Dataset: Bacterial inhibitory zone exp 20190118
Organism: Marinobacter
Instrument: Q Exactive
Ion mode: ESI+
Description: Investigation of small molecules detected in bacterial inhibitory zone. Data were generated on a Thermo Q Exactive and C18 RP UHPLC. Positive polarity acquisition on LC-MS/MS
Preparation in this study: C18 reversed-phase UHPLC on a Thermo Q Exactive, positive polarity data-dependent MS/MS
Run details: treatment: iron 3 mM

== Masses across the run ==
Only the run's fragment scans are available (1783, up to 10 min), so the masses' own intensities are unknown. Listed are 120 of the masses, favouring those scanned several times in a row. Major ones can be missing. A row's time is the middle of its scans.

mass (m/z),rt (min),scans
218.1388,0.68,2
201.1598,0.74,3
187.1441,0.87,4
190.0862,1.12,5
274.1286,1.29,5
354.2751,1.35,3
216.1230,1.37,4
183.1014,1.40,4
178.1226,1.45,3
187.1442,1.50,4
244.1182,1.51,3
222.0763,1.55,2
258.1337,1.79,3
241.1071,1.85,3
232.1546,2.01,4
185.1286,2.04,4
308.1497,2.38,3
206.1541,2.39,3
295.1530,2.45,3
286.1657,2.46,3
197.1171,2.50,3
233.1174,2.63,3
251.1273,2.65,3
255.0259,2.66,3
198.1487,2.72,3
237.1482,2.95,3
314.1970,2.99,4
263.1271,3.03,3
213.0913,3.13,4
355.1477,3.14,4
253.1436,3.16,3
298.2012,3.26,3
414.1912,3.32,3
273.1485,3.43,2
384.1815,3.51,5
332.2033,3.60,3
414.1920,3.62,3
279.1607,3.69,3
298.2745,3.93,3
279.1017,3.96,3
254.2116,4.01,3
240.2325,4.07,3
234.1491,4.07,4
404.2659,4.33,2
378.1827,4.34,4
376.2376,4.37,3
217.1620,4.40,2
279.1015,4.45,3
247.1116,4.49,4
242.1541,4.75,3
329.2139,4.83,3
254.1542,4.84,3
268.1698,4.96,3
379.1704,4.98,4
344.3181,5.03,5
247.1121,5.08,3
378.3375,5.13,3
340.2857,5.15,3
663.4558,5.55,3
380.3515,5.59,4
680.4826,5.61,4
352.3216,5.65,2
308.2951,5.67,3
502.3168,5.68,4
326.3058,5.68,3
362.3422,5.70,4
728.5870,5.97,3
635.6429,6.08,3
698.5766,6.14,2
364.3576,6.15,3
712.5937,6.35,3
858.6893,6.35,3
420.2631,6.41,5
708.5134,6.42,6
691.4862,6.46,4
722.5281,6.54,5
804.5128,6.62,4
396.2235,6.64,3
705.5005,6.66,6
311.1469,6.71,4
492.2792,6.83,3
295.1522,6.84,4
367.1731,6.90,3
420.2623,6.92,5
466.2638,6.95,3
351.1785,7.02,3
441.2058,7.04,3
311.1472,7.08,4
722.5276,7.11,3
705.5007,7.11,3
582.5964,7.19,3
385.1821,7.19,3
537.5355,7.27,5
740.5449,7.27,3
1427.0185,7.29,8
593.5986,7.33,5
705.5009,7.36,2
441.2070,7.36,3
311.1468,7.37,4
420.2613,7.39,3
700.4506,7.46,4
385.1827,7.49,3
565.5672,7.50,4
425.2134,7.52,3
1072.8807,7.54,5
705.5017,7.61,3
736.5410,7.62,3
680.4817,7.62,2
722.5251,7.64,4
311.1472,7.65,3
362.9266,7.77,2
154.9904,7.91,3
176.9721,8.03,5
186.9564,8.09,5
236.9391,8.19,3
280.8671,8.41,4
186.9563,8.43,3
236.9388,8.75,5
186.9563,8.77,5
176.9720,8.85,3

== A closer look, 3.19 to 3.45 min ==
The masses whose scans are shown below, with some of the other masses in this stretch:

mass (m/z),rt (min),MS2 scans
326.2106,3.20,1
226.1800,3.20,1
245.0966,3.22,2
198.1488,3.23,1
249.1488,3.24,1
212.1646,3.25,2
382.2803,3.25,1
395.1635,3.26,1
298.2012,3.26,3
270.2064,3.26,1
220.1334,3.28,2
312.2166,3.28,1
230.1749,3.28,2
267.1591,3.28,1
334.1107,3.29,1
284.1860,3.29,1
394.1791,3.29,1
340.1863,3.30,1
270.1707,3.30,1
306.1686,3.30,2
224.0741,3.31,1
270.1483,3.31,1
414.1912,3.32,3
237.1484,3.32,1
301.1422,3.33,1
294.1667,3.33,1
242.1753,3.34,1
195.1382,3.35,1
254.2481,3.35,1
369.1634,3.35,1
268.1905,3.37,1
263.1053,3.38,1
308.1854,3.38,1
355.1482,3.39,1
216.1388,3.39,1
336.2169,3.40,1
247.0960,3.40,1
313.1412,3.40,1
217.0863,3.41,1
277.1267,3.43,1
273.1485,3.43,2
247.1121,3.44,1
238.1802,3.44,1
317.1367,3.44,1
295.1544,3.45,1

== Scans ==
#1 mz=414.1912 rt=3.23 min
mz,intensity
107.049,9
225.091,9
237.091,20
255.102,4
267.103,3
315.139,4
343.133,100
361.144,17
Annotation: [M+NH4]+ of C23H24O6; a weak lead is OCc1cc(CO)c(O)c(Cc2cc(Cc3cccc(CO)c3O)ccc2O)c1 or something close to it. Class: Benzene and substituted derivatives.

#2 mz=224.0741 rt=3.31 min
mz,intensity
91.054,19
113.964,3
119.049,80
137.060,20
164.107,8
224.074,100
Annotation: Best ion formula, uncertain: C11H14NO2S+.

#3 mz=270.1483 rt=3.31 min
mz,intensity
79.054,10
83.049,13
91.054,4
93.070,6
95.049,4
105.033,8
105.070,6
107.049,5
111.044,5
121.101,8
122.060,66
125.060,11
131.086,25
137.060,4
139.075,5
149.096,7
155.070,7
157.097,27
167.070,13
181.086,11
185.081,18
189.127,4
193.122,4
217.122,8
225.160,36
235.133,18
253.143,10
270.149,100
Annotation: Low-mass fragments fit 131.086 C10H11+, 121.101 C9H13+, 105.070 C8H9+, 93.070 C7H9+, 79.054 C6H7+. No confident formula. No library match.

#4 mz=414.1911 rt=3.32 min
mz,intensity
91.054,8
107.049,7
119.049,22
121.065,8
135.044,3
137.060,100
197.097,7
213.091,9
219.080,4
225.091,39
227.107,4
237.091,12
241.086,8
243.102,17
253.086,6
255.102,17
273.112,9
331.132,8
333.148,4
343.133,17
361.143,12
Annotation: [M+NH4]+ of C23H24O6; a weak lead is OCc1cc(CO)c(O)c(Cc2cc(Cc3cccc(CO)c3O)ccc2O)c1 or something close to it. Class: Benzene and substituted derivatives.

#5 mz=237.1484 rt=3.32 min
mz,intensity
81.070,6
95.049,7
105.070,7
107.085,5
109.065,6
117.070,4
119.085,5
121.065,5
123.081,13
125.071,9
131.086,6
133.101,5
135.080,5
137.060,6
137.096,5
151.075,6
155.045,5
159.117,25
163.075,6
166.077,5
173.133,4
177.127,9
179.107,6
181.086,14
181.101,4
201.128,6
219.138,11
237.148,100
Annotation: Composition C14H21O3+; not identified further.

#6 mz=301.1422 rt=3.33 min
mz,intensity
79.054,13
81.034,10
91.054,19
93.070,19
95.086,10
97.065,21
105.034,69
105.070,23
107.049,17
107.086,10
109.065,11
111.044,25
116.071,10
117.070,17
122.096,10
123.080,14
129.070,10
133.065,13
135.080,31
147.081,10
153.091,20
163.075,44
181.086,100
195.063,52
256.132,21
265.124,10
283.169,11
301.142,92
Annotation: Best ion formula, uncertain: C18H21O4+.

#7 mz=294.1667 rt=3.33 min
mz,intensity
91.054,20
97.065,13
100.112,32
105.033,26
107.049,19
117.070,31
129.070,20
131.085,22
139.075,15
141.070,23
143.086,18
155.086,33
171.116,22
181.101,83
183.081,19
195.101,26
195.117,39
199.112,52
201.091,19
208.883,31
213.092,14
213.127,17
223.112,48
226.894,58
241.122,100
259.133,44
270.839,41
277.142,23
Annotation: Low-mass fragments fit 100.112 C6H14N+, 91.054 C7H7+. Possible markers: 91.054 (benzyl or tropylium). No confident formula. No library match.

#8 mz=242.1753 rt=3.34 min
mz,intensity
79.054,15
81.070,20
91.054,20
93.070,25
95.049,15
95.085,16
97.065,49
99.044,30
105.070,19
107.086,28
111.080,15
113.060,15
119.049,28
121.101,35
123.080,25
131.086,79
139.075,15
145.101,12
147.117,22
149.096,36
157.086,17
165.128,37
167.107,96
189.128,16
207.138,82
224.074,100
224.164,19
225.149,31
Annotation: Mass differences fit NH3 to 225.149, H2O to 224.164, H2O + NH3 to 207.138. C13H24NO3+; most likely C13H20O3 as [M+NH4]+. No structure assigned.

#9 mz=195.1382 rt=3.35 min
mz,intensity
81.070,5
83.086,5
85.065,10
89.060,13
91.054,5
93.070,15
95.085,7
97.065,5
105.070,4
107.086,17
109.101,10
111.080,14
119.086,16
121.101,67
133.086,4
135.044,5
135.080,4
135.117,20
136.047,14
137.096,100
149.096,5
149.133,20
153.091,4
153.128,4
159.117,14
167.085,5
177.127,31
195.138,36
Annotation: Composition C12H19O2+; not identified further.

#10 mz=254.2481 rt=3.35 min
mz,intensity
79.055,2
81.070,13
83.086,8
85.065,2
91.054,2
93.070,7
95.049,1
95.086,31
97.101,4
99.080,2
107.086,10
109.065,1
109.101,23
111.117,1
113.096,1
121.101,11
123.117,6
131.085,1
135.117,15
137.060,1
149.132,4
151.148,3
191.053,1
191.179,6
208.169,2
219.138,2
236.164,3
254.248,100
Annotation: Composition C16H32NO+; not identified further.
Chance of each structure for C16H28O [M+NH4]+:
  3-methoxy-3,7,11-trimethyldodeca-1,6,10-triene, C=CC(C)(CCC=C(C)CCC=C(C)C)OC, p=19%
  1-methoxy-3,7,11-trimethyldodeca-2,6,10-triene, COCC=C(C)CCC=C(C)CCC=C(C)C, p=5%
  none of these, p=76%

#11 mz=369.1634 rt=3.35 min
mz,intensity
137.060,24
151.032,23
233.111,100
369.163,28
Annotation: Best ion formula, uncertain: C21H25N2O2S+.

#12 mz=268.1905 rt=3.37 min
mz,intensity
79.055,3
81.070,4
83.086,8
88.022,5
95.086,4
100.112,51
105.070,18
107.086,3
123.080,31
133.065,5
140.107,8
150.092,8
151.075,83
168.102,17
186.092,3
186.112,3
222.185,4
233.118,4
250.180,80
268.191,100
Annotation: Composition C15H26NO3+; not identified further.

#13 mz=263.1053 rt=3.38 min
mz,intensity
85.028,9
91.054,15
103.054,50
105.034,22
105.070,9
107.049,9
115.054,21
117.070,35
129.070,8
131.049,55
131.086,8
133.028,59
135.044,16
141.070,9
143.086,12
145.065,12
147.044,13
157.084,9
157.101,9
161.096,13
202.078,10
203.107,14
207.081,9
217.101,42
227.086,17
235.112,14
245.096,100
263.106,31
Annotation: Composition C18H15O2+; not identified further.

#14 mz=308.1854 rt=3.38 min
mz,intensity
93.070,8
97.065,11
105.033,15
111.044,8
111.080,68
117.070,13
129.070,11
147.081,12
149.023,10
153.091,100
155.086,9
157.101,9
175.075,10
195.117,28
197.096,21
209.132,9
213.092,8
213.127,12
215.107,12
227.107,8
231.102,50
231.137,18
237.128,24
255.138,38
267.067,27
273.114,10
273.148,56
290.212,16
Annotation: C17H26NO4+; most likely C17H22O4 as [M+NH4]+. No structure assigned.

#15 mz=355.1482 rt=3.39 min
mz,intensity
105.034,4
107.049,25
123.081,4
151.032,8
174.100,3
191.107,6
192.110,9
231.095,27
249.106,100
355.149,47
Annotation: C20H23N2O2S+; most likely C20H22N2O2S as [M+H]+. No structure assigned.

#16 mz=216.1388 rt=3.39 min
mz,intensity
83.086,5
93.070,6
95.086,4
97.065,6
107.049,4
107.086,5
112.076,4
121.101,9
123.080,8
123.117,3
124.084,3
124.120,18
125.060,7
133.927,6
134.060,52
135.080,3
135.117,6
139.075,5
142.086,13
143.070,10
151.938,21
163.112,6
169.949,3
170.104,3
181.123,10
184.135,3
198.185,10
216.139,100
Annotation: C14H18NO+; most likely C14H17NO as [M+H]+. No structure assigned.

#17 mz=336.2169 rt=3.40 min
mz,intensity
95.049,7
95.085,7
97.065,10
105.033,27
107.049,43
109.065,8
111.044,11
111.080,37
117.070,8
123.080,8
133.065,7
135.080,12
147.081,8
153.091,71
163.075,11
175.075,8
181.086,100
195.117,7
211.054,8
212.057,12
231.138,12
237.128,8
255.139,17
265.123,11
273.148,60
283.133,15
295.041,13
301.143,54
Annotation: Best ion formula, uncertain: C19H30NO4+.

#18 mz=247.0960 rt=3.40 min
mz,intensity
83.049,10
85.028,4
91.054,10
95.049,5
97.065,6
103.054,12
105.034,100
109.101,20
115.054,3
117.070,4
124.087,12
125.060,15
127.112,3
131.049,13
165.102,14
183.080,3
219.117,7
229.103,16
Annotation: C14H15O4+; most likely C14H14O4 as [M+H]+. No structure assigned.

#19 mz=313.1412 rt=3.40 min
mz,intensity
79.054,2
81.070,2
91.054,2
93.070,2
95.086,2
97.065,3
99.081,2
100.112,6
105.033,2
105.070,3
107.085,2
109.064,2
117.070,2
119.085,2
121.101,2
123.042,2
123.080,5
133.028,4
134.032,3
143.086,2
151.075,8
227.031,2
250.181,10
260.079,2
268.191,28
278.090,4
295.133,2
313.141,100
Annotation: Appears at about the same time as scan 14, and the two masses fit one molecule, C17H22O4, as [M+NH4]+ there and [M+Na]+ here. Going by this scan only: Low-mass fragments fit 117.070 C9H9+, 105.070 C8H9+, 100.112 C6H14N+, 93.070 C7H9+, 91.054 C7H7+. No confident formula. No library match.

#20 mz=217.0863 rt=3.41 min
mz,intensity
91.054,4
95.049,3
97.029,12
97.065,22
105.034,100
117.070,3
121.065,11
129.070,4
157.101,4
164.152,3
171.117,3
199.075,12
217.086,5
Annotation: Composition C13H13O3+; not identified further.

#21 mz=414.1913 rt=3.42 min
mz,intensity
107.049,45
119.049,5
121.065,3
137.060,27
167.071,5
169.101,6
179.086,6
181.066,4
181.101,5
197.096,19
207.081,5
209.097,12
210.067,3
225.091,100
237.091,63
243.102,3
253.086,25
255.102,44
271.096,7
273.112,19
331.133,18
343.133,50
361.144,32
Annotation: [M+NH4]+ of C23H24O6; a weak lead is OCc1cc(CO)c(O)c(Cc2cc(Cc3cccc(CO)c3O)ccc2O)c1 or something close to it.

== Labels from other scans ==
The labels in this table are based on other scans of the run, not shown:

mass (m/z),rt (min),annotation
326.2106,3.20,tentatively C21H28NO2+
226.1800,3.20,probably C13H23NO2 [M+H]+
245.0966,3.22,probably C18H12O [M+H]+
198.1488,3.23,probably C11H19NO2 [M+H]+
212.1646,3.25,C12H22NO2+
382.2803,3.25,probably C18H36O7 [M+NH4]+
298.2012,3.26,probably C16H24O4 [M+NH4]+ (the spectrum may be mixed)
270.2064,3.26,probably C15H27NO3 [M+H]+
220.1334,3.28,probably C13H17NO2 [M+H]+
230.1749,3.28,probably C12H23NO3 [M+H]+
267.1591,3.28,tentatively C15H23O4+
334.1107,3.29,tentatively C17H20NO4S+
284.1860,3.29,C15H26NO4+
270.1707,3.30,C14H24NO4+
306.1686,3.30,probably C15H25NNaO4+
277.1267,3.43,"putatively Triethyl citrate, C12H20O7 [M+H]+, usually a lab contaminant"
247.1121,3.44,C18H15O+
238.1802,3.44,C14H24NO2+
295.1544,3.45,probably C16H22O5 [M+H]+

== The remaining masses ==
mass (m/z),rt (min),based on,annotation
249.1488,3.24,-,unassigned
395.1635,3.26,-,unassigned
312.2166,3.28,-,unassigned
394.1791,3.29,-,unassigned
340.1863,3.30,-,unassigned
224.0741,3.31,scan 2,tentatively C11H14NO2S+
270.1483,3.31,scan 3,unassigned
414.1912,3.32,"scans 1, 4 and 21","tentatively OCc1cc(CO)c(O)c(Cc2cc(Cc3cccc(CO)c3O)ccc2O)c1 or an isomer, C23H24O6 [M+NH4]+"
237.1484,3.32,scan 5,C14H21O3+
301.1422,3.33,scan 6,tentatively C18H21O4+
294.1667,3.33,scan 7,unassigned
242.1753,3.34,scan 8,probably C13H20O3 [M+NH4]+
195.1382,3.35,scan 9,C12H19O2+
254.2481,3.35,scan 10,C16H32NO+
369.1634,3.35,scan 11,tentatively C21H25N2O2S+
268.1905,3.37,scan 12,C15H26NO3+
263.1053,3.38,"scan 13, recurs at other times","C18H15O2+ (perhaps background, or a peak's tail)"
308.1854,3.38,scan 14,probably C17H22O4 [M+NH4]+
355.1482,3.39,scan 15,probably C20H22N2O2S [M+H]+
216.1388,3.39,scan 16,probably C14H17NO [M+H]+
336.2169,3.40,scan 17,tentatively C19H30NO4+
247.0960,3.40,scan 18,probably C14H14O4 [M+H]+
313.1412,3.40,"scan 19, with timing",probably [M+Na]+ of the molecule that gives 308.1854 (C17H22O4)
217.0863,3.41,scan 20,C13H13O3+
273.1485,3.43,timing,probably [M+H-H2O]+ of the molecule that gives 308.1854 (C17H22O4)
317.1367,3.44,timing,probably [M+Na]+ of the molecule that gives 295.1544 (C16H22O5)

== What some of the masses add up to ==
- At 3.38 min, 3 masses probably come from one molecule, C17H22O4: 308.1854 [M+NH4]+, 313.1412 [M+Na]+ and 273.1485 [M+H-H2O]+.
- At 3.45 min, 2 masses probably come from one molecule, C16H22O5: 295.1544 [M+H]+ and 317.1367 [M+Na]+.